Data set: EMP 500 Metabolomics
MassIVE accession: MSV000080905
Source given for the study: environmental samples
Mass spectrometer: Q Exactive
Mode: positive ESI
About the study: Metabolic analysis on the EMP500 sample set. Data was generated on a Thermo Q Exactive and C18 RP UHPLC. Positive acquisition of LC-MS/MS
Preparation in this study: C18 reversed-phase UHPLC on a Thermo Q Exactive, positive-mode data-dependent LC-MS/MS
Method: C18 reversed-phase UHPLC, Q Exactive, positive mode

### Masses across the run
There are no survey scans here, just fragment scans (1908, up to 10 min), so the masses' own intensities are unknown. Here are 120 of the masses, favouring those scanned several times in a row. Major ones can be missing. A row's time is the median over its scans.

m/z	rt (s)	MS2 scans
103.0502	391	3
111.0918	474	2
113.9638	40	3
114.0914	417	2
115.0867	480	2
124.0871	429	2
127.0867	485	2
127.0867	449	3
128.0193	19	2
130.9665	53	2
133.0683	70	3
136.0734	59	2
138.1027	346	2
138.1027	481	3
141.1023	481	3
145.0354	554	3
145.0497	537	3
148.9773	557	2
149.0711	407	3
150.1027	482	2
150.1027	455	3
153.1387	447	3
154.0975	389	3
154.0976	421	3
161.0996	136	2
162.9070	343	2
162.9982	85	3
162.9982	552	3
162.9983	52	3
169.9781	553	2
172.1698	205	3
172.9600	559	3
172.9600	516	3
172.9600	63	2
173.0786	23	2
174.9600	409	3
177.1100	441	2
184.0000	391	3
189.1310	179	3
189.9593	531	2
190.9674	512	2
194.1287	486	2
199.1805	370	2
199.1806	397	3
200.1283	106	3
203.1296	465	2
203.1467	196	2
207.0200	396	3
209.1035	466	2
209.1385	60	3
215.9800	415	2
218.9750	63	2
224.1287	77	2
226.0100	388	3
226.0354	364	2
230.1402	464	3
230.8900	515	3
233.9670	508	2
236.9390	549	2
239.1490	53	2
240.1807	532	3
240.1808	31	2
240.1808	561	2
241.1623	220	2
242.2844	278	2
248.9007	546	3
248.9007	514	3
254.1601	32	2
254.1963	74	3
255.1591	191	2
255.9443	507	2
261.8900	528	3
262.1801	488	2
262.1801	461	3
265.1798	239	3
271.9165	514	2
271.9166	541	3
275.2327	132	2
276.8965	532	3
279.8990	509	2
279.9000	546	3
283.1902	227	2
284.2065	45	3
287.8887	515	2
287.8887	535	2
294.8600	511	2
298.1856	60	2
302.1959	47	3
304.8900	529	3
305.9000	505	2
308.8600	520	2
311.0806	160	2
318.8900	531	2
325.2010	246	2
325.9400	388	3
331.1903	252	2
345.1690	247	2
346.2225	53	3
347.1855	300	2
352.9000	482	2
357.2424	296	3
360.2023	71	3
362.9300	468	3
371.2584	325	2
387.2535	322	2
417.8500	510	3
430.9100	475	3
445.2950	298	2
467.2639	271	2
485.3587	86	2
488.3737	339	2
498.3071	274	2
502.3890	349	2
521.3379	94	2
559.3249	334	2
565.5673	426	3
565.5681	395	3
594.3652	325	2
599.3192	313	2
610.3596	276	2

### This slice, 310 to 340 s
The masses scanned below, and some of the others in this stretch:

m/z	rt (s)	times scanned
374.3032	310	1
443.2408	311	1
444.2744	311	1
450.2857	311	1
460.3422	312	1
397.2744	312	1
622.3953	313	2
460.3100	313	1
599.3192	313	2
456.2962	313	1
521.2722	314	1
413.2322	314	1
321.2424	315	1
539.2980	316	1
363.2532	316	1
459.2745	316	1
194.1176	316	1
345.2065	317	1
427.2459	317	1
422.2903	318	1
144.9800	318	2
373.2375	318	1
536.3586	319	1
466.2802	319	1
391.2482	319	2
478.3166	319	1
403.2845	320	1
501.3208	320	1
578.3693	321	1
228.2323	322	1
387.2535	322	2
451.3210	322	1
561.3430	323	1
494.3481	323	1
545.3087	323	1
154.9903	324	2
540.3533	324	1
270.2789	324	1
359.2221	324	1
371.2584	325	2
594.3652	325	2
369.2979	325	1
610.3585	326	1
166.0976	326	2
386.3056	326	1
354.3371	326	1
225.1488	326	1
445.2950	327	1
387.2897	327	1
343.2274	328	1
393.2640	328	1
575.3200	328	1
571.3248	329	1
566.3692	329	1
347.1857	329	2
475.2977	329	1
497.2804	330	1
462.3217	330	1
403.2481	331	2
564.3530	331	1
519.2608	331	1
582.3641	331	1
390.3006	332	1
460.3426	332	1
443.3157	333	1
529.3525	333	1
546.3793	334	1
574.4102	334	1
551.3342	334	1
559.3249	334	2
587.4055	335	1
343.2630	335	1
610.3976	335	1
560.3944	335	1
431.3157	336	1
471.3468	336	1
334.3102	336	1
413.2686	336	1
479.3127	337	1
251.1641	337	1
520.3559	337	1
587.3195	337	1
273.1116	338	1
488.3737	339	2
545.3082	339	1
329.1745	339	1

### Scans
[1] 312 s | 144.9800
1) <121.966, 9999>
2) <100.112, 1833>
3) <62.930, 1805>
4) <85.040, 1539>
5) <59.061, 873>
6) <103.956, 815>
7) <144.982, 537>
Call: Reads as inorganic or metal-containing ion. A better scan would help confirm this. Estimated probability 0.76.

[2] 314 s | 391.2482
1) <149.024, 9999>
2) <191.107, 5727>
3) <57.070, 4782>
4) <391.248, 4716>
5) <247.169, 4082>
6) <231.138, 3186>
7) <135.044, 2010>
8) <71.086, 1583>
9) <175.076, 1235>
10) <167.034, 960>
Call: C23H35O5+; most likely C23H34O5 as [M+H]+. No structure assigned. Estimated probability 0.85.
Assigned peaks:
- 57.070: C4H9+
- 71.086: C5H11+
- 135.044: C8H7O2+
- 149.024: C8H5O3+
- 167.034: C8H7O4+
- 175.076: C11H11O2+
- 191.107: C12H15O2+
- 231.138: C15H19O2+
- 247.169: C16H23O2+
- 391.248: precursor

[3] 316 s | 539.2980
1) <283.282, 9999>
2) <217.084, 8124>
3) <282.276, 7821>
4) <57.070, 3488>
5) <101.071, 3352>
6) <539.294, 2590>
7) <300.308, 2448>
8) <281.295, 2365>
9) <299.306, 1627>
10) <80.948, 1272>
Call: Composition C30H44NaO7+; not identified further. This ion alone may not settle the call. Some main peaks are unassigned, so the spectrum may be mixed.

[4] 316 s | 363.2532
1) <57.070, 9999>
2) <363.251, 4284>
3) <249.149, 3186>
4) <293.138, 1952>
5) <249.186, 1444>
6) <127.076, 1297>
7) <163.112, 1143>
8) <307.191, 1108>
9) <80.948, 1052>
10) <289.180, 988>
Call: Composition C22H35O4+; not identified further. Estimated probability 0.98.
Assigned peaks:
- 57.070: C4H9+
- 127.076: C7H11O2+
- 163.112: C11H15O+
- 249.149: C15H21O3+
- 249.186: C16H25O2+
- 289.180: C18H25O3+
- 307.191: C18H27O4+
- 363.251: precursor

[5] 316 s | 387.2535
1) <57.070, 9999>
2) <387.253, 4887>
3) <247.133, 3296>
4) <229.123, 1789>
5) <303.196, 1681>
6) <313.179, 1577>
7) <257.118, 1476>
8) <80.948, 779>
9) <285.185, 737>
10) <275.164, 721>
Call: Composition C24H35O4+; not identified further. Estimated probability 1.00.
Assigned peaks:
- 57.070: C4H9+
- 229.123: C15H17O2+
- 247.133: C15H19O3+
- 257.118: C16H17O3+
- 275.164: C17H23O3+
- 285.185: C19H25O2+
- 303.196: C19H27O3+
- 313.179: C20H25O3+
- 387.253: precursor

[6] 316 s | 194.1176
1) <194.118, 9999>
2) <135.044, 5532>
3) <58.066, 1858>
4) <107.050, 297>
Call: C11H16NO2+; most likely C11H16NO2 as [M]+. No structure assigned. Estimated probability 0.88.
Chance of each structure for C11H16NO2 [M]+:
- (4-carboxyphenyl)methyl-trimethylazanium, C[N+](C)(C)Cc1ccc(C(=O)O)cc1 57%
- (3-carboxyphenyl)methyl-trimethylazanium, C[N+](C)(C)Cc1cccc(C(=O)O)c1 6%
- other 37%
Assigned peaks:
- 58.066: C3H8N+
- 107.050: C7H7O+
- 135.044: C8H7O2+
- 194.118: precursor

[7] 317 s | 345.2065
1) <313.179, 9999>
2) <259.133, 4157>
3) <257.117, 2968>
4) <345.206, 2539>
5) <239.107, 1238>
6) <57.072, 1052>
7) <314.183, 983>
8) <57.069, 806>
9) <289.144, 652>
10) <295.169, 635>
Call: Composition C21H29O4+; not identified further. Estimated probability 0.99.
Assigned peaks:
- 257.117: C16H17O3+
- 259.133: C16H19O3+
- 289.144: C17H21O4+
- 295.169: C20H23O2+
- 313.179: C20H25O3+
- 345.206: precursor

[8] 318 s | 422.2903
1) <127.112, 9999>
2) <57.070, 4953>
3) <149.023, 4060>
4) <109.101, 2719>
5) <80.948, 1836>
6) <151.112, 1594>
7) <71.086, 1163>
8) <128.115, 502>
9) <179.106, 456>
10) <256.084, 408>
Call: Composition C24H40NO5+; not identified further. Estimated probability 0.94.
Chance of each structure for C24H36O5 [M+NH4]+:
- CCCCC(CC)COC(=O)c1ccccc1C(=O)OCC(CC)CCC(C)=O (in silico) 11%
- other 89%
Assigned peaks:
- 57.070: C4H9+
- 71.086: C5H11+
- 109.101: C8H13+
- 127.112: C8H15O+
- 149.023: C8H5O3+
- 151.112: C10H15O+
- 179.106: C11H15O2+

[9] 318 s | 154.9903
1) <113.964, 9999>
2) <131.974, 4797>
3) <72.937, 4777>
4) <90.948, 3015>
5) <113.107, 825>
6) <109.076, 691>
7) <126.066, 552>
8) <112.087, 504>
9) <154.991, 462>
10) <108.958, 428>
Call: Reads as inorganic or metal-containing ion. Estimated probability 0.80.

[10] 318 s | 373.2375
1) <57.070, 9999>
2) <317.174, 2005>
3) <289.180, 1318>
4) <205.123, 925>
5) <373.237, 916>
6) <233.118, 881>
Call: Composition C23H33O4+; not identified further. Estimated probability 1.00.
Assigned peaks:
- 57.070: C4H9+
- 205.123: C13H17O2+
- 233.118: C14H17O3+
- 289.180: C18H25O3+
- 317.174: C19H25O4+
- 373.237: precursor

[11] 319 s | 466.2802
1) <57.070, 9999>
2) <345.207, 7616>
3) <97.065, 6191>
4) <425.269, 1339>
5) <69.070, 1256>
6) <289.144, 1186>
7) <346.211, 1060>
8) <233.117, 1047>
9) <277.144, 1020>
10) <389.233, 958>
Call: C25H40NO7+; most likely C25H36O7 as [M+NH4]+. No structure assigned. Estimated probability 0.97.
Assigned peaks:
- 57.070: C4H9+
- 69.070: C5H9+
- 97.065: C6H9O+
- 233.117: C14H17O3+
- 277.144: C16H21O4+
- 289.144: C17H21O4+
- 345.207: C21H29O4+
- 389.233: C23H33O5+

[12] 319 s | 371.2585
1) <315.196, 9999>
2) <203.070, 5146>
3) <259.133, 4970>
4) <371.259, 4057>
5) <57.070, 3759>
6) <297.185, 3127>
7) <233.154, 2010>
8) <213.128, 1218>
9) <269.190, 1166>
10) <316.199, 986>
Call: Composition C24H35O3+; not identified further. Estimated probability 0.99.
Assigned peaks:
- 57.070: C4H9+
- 203.070: C12H11O3+
- 213.128: C15H17O+
- 233.154: C15H21O2+
- 259.133: C16H19O3+
- 269.190: C19H25O+
- 297.185: C20H25O2+
- 315.196: C20H27O3+
- 371.259: precursor

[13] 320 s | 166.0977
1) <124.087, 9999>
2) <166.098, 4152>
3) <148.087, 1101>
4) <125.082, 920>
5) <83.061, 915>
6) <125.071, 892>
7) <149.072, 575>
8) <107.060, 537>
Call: C8H12N3O+; most likely C8H11N3O as [M+H]+. No structure assigned. Estimated probability 0.88.
Chance of each structure for C8H11N3O [M+H]+:
- N-(2,5-dimethylpyrimidin-4-yl)acetamide, CC(=O)Nc1nc(C)ncc1C (in silico) 9%
- CC(=O)Nc1cnc(C)nc1C (in silico) 4%
- CC(=O)Nc1nc(C)cnc1C (in silico) 4%
- other 83%
Assigned peaks:
- 83.061: C4H7N2+
- 107.060: C6H7N2+
- 124.087: C6H10N3+
- 125.071: C6H9N2O+
- 148.087: C8H10N3+
- 149.072: C8H9N2O+
- 166.098: precursor

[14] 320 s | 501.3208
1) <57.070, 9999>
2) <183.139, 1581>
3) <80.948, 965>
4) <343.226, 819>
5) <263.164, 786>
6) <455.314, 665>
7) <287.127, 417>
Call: Composition C30H45O6+; not identified further. Estimated probability 0.93.
Assigned peaks:
- 57.070: C4H9+
- 183.139: C11H19O2+
- 263.164: C16H23O3+
- 287.127: C17H19O4+
- 343.226: C22H31O3+
- 455.314: C29H43O4+

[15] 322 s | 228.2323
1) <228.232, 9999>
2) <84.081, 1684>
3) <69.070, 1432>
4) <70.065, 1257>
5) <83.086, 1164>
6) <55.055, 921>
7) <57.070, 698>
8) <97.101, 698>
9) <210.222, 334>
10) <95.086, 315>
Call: Composition C14H30NO+; not identified further. Estimated probability 1.00.
Assigned peaks:
- 55.055: C4H7+
- 57.070: C4H9+
- 69.070: C5H9+
- 70.065: C4H8N+
- 83.086: C6H11+
- 84.081: C5H10N+
- 95.086: C7H11+
- 97.101: C7H13+
- 210.222: C14H28N+
- 228.232: precursor

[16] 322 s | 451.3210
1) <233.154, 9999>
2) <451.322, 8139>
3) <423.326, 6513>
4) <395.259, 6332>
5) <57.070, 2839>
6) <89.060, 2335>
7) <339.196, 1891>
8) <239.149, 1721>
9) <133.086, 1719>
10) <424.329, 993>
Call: C30H43O3+; most likely C30H42O3 as [M+H]+. No structure assigned. Estimated probability 0.92.
Chance of each structure for C30H42O3 [M+H]+:
- CC(C)(C)C1=CC(=CC(=O)c2cc(C(C)(C)C)c(O)c(C(C)(C)C)c2)C=C(C(C)(C)C)C1=O 39%
- CC(C)(C)c1cc2c(c(C(C)(C)C)c1)OC(=O)C2c1cc(C(C)(C)C)c(O)c(C(C)(C)C)c1 6%
- CC(C)(C)c1cc2c(c(C(C)(C)C)c1)OC1OC2Oc2c1cc(C(C)(C)C)cc2C(C)(C)C 6%
- other 49%
Assigned peaks:
- 57.070: C4H9+
- 233.154: C15H21O2+
- 339.196: C22H27O3+
- 395.259: C26H35O3+
- 423.326: C29H43O2+
- 451.322: precursor

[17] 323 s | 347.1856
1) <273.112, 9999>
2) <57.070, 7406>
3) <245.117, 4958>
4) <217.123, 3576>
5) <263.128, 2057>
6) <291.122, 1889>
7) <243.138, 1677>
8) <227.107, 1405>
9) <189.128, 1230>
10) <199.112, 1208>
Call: Composition C20H27O5+; not identified further. Estimated probability 1.00.
Assigned peaks:
- 57.070: C4H9+
- 189.128: C13H17O+
- 199.112: C14H15O+
- 217.123: C14H17O2+
- 227.107: C15H15O2+
- 243.138: C16H19O2+
- 245.117: C15H17O3+
- 263.128: C15H19O4+
- 273.112: C16H17O4+
- 291.122: C16H19O5+

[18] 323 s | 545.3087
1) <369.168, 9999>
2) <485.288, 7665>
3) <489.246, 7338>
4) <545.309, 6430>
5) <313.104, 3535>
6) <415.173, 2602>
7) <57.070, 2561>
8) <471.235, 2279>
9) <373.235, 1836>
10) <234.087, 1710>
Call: C29H46NaO8+; most likely C29H46O8 as [M+Na]+. No structure assigned. Estimated probability 0.96.
Assigned peaks:
- 57.070: C4H9+
- 234.087: C11H15NaO4+•
- 313.104: C16H18NaO5+
- 369.168: C20H26NaO5+
- 373.235: C21H34NaO4+
- 415.173: C21H28NaO7+
- 471.235: C25H36NaO7+
- 485.288: C27H42NaO6+
- 489.246: C25H38NaO8+
- 545.309: precursor

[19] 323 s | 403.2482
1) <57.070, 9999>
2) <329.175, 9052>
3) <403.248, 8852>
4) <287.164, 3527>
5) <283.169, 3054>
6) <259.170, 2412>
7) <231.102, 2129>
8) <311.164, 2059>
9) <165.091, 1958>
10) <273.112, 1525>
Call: Composition C24H35O5+; not identified further. Estimated probability 1.00.
Assigned peaks:
- 57.070: C4H9+
- 165.091: C10H13O2+
- 231.102: C14H15O3+
- 259.170: C17H23O2+
- 273.112: C16H17O4+
- 283.169: C19H23O2+
- 287.164: C18H23O3+
- 329.175: C20H25O4+
- 403.248: precursor

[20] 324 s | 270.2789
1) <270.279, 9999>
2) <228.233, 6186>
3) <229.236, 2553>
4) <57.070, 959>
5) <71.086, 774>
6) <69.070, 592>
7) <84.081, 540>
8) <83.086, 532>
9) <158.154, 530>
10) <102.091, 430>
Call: C17H36NO+; most likely C17H35NO as [M+H]+. No structure assigned. Estimated probability 0.98.
Assigned peaks:
- 57.070: C4H9+
- 69.070: C5H9+
- 71.086: C5H11+
- 83.086: C6H11+
- 84.081: C5H10N+
- 102.091: C5H12NO+
- 158.154: C9H20NO+
- 228.233: C14H30NO+
- 270.279: precursor

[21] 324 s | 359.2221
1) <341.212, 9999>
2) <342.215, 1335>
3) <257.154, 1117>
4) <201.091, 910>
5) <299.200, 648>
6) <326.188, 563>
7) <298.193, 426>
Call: C22H31O4+; most likely C22H30O4 as [M+H]+. No structure assigned. Estimated probability 0.99. Likely class: Benzopyrans.
Chance of each structure for C22H30O4 [M+H]+:
- delta(9)-Tetrahydrocannabinolic acid, CCCCCc1cc2c(c(O)c1C(=O)O)C1C=C(C)CCC1C(C)(C)O2 44%
- CCCCCc1cc2c(c(O)c1C(=O)O)C1C3C(CCC3(C)O2)C1(C)C 12%
- CCCCCc1cc2c3c(c1C(=O)O)OC1(C)CCC(C3C1)C(C)(C)O2 8%
- Thca-b, CCCCCc1cc(O)c2c(c1C(=O)O)OC(C)(C)C1CCC(C)=CC21 6%
- CCCCc1cc2c(c(O)c1C(=O)O)C1(C)C=C(C)CCC1C(C)(C)O2 6%
- other 24%
Assigned peaks:
- 201.091: C13H13O2+
- 257.154: C17H21O2+
- 299.200: C20H27O2+
- 341.212: C22H29O3+

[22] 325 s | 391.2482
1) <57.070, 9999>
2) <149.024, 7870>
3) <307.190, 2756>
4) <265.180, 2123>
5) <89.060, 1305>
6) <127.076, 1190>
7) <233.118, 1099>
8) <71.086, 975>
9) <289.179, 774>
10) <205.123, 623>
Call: C23H35O5+; most likely C23H34O5 as [M+H]+. No structure assigned. Estimated probability 0.84.
Assigned peaks:
- 57.070: C4H9+
- 71.086: C5H11+
- 127.076: C7H11O2+
- 149.024: C8H5O3+
- 205.123: C13H17O2+
- 233.118: C14H17O3+
- 265.180: C16H25O3+
- 289.179: C18H25O3+
- 307.190: C18H27O4+

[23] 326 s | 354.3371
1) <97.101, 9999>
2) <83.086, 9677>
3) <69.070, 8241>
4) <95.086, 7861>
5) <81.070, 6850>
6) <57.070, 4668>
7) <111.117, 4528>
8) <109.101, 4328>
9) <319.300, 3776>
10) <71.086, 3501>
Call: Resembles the [M+H]+ spectrum of FA 22:1 amide (m/z 338.3417); the precursor differs by +O. Ion C22H44NO2+, neutral C22H43NO2. Most simply an extra oxygen (hydroxylated or oxidized form), position undetermined. The formula is firmer than the structure.
Assigned peaks:
- 57.070: C4H9+
- 69.070: C5H9+
- 71.086: C5H11+
- 81.070: C6H9+
- 83.086: C6H11+
- 95.086: C7H11+
- 97.101: C7H13+
- 109.101: C8H13+
- 111.117: C8H15+
- 319.300: C22H39O+

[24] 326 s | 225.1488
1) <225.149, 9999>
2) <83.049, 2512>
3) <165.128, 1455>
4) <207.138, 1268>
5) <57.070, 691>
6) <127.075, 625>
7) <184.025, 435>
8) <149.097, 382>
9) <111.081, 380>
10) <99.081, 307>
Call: Composition C13H21O3+; not identified further. Estimated probability 1.00.
Assigned peaks:
- 57.070: C4H9+
- 83.049: C5H7O+
- 99.081: C6H11O+
- 111.081: C7H11O+
- 127.075: C7H11O2+
- 149.097: C10H13O+
- 165.128: C11H17O+
- 207.138: C13H19O2+
- 225.149: precursor

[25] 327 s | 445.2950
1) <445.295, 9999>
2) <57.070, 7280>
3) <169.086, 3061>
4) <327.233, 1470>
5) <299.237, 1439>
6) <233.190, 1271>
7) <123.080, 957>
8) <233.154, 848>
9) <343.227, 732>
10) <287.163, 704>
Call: Composition C27H41O5+; not identified further. Estimated probability 0.99.
Assigned peaks:
- 57.070: C4H9+
- 123.080: C8H11O+
- 169.086: C9H13O3+
- 233.154: C15H21O2+
- 233.190: C16H25O+
- 287.163: C18H23O3+
- 299.237: C21H31O+
- 327.233: C22H31O2+
- 343.227: C22H31O3+
- 445.295: precursor

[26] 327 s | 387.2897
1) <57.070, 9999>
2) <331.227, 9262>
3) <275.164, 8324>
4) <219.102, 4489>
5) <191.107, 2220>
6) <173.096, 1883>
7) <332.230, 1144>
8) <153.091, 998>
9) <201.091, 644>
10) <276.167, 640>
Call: C25H39O3+; most likely C25H38O3 as [M+H]+. No structure assigned. Estimated probability 0.92.
Assigned peaks:
- 57.070: C4H9+
- 153.091: C9H13O2+
- 173.096: C12H13O+
- 191.107: C12H15O2+
- 201.091: C13H13O2+
- 219.102: C13H15O3+
- 275.164: C17H23O3+
- 331.227: C21H31O3+

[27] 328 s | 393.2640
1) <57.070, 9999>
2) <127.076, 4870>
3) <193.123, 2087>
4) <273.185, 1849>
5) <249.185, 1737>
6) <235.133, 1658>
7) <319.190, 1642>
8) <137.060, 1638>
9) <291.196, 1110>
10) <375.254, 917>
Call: Composition C23H37O5+; not identified further. Estimated probability 0.99.
Assigned peaks:
- 57.070: C4H9+
- 127.076: C7H11O2+
- 137.060: C8H9O2+
- 193.123: C12H17O2+
- 235.133: C14H19O3+
- 249.185: C16H25O2+
- 273.185: C18H25O2+
- 291.196: C18H27O3+
- 319.190: C19H27O4+
- 375.254: C23H35O4+

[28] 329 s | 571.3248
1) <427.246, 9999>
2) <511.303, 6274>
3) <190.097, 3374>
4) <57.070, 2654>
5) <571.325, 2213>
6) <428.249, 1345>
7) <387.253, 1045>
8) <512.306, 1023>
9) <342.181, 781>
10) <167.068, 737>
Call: C31H48NaO8+; most likely C31H48O8 as [M+Na]+. No structure assigned. Estimated probability 0.97.
Assigned peaks:
- 57.070: C4H9+
- 167.068: C7H12NaO3+
- 427.246: C24H36NaO5+
- 511.303: C29H44NaO6+
- 571.325: precursor

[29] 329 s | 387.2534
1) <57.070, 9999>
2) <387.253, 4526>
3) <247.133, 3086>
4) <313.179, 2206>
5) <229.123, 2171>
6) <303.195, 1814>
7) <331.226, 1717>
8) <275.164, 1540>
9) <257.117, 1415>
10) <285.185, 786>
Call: Composition C24H35O4+; not identified further. Estimated probability 1.00.
Assigned peaks:
- 57.070: C4H9+
- 229.123: C15H17O2+
- 247.133: C15H19O3+
- 257.117: C16H17O3+
- 275.164: C17H23O3+
- 285.185: C19H25O2+
- 303.195: C19H27O3+
- 313.179: C20H25O3+
- 331.226: C21H31O3+
- 387.253: precursor

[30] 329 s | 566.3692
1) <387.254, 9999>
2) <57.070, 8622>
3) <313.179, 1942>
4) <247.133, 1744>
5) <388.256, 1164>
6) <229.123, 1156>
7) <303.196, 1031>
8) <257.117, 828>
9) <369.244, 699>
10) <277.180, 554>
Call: Appears at about the same time as scan 28, and together they fit one molecule, C31H48O8, as [M+Na]+ there and [M+NH4]+ here. So this ion is probably C31H52NO8+.
Assigned peaks:
- 57.070: C4H9+
- 229.123: C15H17O2+
- 247.133: C15H19O3+
- 257.117: C16H17O3+
- 277.180: C17H25O3+
- 303.196: C19H27O3+
- 387.254: C24H35O4+

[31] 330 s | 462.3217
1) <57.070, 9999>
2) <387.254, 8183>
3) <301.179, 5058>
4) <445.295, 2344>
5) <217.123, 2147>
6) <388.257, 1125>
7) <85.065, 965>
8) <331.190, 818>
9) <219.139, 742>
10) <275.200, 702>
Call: Composition C27H44NO5+; not identified further. Estimated probability 0.97.
Assigned peaks:
- 57.070: C4H9+
- 85.065: C5H9O+
- 217.123: C14H17O2+
- 219.139: C14H19O2+
- 275.200: C18H27O2+
- 301.179: C19H25O3+
- 331.190: C20H27O4+
- 387.254: C24H35O4+
- 445.295: C27H41O5+

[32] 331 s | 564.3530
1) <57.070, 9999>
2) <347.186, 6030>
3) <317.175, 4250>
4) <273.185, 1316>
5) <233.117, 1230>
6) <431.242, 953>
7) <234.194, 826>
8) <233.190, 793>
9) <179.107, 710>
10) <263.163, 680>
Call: C31H50NO8+; most likely C31H46O8 as [M+NH4]+. No structure assigned. Estimated probability 0.98.
Assigned peaks:
- 57.070: C4H9+
- 179.107: C11H15O2+
- 233.117: C14H17O3+
- 233.190: C16H25O+
- 273.185: C18H25O2+
- 317.175: C19H25O4+
- 347.186: C20H27O5+
- 431.242: C25H35O6+

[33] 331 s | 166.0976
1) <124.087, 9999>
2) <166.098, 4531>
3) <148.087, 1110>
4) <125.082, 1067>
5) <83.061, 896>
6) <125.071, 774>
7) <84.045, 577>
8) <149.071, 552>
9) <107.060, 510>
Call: C8H12N3O+; most likely C8H11N3O as [M+H]+. No structure assigned. Estimated probability 0.89.
Chance of each structure for C8H11N3O [M+H]+:
- N-(2,5-dimethylpyrimidin-4-yl)acetamide, CC(=O)Nc1nc(C)ncc1C (in silico) 9%
- CC(=O)Nc1cnc(C)nc1C (in silico) 4%
- CC(=O)Nc1nc(C)cnc1C (in silico) 4%
- other 83%
Assigned peaks:
- 83.061: C4H7N2+
- 84.045: C4H6NO+
- 107.060: C6H7N2+
- 124.087: C6H10N3+
- 125.071: C6H9N2O+
- 148.087: C8H10N3+
- 149.071: C8H9N2O+
- 166.098: precursor

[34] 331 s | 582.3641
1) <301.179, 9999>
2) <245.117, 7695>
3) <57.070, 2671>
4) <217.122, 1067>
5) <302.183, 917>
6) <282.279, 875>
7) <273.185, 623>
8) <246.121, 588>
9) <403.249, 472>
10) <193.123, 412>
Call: Composition C31H52NO9+; not identified further. This ion alone may not settle the call. Estimated probability 0.91.
Assigned peaks:
- 57.070: C4H9+
- 193.123: C12H17O2+
- 217.122: C14H17O2+
- 245.117: C15H17O3+
- 273.185: C18H25O2+
- 282.279: C18H36NO+
- 301.179: C19H25O3+
- 403.249: C24H35O5+

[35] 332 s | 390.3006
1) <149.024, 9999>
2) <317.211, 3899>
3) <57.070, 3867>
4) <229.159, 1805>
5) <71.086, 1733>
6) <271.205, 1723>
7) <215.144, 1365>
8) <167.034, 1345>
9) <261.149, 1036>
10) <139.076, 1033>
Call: Composition C24H40NO3+; not identified further. Estimated probability 0.99.
Assigned peaks:
- 57.070: C4H9+
- 71.086: C5H11+
- 139.076: C8H11O2+
- 149.024: C8H5O3+
- 215.144: C15H19O+
- 229.159: C16H21O+
- 261.149: C16H21O3+
- 271.205: C19H27O+
- 317.211: C20H29O3+

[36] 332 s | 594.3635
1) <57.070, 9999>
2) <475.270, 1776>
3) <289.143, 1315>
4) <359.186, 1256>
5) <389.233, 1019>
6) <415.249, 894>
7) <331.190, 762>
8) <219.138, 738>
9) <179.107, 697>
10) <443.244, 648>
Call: C32H52NO9+; most likely C32H48O9 as [M+NH4]+. No structure assigned. Estimated probability 0.96.
Assigned peaks:
- 57.070: C4H9+
- 179.107: C11H15O2+
- 219.138: C14H19O2+
- 289.143: C17H21O4+
- 331.190: C20H27O4+
- 359.186: C21H27O5+
- 389.233: C23H33O5+
- 415.249: C25H35O5+
- 475.270: C27H39O7+

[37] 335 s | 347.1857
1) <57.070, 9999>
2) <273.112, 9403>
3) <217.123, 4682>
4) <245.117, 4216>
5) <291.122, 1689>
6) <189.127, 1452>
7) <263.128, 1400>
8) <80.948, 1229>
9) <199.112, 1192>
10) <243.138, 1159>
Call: Composition C20H27O5+; not identified further. Estimated probability 1.00.
Assigned peaks:
- 57.070: C4H9+
- 189.127: C13H17O+
- 199.112: C14H15O+
- 217.123: C14H17O2+
- 243.138: C16H19O2+
- 245.117: C15H17O3+
- 263.128: C15H19O4+
- 273.112: C16H17O4+
- 291.122: C16H19O5+

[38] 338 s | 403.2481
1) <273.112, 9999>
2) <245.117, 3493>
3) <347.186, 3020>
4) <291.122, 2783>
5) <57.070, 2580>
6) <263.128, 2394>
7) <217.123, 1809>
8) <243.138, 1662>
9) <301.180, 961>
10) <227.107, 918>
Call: C24H35O5+; most likely C24H34O5 as [M+H]+. No structure assigned. Estimated probability 0.87.
Assigned peaks:
- 57.070: C4H9+
- 217.123: C14H17O2+
- 227.107: C15H15O2+
- 243.138: C16H19O2+
- 245.117: C15H17O3+
- 263.128: C15H19O4+
- 273.112: C16H17O4+
- 291.122: C16H19O5+
- 301.180: C19H25O3+
- 347.186: C20H27O5+

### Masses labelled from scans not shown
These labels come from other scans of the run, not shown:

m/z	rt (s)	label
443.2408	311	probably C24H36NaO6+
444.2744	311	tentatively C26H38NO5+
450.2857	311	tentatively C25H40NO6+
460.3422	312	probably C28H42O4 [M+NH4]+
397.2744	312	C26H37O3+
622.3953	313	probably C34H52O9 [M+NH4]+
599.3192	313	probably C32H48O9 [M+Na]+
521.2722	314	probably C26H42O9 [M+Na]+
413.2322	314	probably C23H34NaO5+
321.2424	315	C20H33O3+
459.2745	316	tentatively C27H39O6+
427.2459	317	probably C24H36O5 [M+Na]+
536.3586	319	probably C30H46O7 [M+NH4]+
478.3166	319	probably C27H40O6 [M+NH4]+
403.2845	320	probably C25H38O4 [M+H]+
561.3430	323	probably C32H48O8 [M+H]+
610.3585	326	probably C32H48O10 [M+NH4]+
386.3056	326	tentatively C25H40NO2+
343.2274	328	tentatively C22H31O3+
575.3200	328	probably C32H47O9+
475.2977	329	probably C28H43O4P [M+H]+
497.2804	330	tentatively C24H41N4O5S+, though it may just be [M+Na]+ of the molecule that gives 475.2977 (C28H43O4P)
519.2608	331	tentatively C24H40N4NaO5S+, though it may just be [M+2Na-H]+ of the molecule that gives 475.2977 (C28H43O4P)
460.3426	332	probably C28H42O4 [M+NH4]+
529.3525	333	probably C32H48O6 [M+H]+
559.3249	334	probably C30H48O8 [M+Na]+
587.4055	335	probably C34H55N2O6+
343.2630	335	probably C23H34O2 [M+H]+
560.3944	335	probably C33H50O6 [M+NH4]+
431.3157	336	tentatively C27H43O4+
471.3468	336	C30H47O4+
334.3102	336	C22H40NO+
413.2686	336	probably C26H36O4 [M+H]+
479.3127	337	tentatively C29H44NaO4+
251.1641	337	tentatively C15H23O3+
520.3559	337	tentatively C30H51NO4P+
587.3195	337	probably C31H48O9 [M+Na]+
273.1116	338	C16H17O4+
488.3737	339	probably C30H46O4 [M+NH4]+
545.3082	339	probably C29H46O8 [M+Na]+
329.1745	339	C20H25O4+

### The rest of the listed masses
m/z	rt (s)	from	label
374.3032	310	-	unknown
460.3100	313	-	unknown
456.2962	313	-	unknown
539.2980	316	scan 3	probably C30H44NaO7+ (the spectrum may be mixed)
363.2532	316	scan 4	C22H35O4+
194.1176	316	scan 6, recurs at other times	probably C11H16NO2 [M]+ (perhaps background, or a peak's tail)
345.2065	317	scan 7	C21H29O4+
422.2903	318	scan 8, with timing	probably [M+NH4]+ of the molecule that gives 427.2459 (C24H36O5)
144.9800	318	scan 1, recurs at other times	probably an inorganic or metal-containing ion (perhaps background, or a peak's tail)
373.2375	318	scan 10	C23H33O4+
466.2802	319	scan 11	probably C25H36O7 [M+NH4]+
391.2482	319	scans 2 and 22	probably C23H34O5 [M+H]+
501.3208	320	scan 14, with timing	probably [M+H-H2O]+ of the molecule that gives 536.3586 (C30H46O7)
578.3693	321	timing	probably [M+NH4]+ of the molecule that gives 561.3430 (C32H48O8)
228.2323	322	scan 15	C14H30NO+
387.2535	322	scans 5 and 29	C24H35O4+
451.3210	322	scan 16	probably C30H42O3 [M+H]+
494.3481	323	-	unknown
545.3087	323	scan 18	probably C29H46O8 [M+Na]+
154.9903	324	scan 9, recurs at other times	probably an inorganic or metal-containing ion (perhaps background, or a peak's tail)
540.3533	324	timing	probably [M+NH4]+ of the molecule that gives 545.3087 (C29H46O8)
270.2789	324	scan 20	probably C17H35NO [M+H]+
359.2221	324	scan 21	probably C22H30O4 [M+H]+
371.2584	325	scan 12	C24H35O3+
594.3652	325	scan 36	probably C32H48O9 [M+NH4]+
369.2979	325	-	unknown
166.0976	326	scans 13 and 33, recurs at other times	probably C8H11N3O [M+H]+ (perhaps background, or a peak's tail)
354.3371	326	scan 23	probably C22H43NO2 [M+H]+
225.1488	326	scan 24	C13H21O3+
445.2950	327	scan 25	C27H41O5+
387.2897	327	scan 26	probably C25H38O3 [M+H]+
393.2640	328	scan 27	C23H37O5+
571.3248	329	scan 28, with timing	probably [M+Na]+ of the molecule that gives 566.3692 (C31H48O8)
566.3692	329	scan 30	probably C31H48O8 [M+NH4]+
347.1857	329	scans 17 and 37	C20H27O5+
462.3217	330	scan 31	C27H44NO5+
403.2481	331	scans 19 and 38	probably C24H34O5 [M+H]+
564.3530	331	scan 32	probably C31H46O8 [M+NH4]+
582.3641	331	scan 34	probably C31H52NO9+
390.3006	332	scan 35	C24H40NO3+
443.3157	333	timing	probably [M+H]+ of the molecule that gives 460.3426 (C28H42O4)
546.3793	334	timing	probably [M+NH4]+ of the molecule that gives 529.3525 (C32H48O6)
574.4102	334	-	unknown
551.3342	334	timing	probably [M+Na]+ of the molecule that gives 529.3525 (C32H48O6)
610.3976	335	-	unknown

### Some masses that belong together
- At 317 s, 2 masses probably come from one molecule, C24H36O5: 427.2459 [M+Na]+ and 422.2903 [M+NH4]+.
- At 319 s, 2 masses probably come from one molecule, C30H46O7: 536.3586 [M+NH4]+ and 501.3208 [M+H-H2O]+.
- At 323 s, 2 masses probably come from one molecule, C32H48O8: 561.3430 [M+H]+ and 578.3693 [M+NH4]+.
- At 323 s, 2 masses probably come from one molecule, C29H46O8: 545.3087 [M+Na]+ and 540.3533 [M+NH4]+.
- At 329 s, 2 masses probably come from one molecule, C31H48O8: 566.3692 [M+NH4]+ and 571.3248 [M+Na]+.
- At 332 s, 2 masses probably come from one molecule, C28H42O4: 460.3426 [M+NH4]+ and 443.3157 [M+H]+.
- At 333 s, 3 masses probably come from one molecule, C32H48O6: 529.3525 [M+H]+, 551.3342 [M+Na]+ and 546.3793 [M+NH4]+.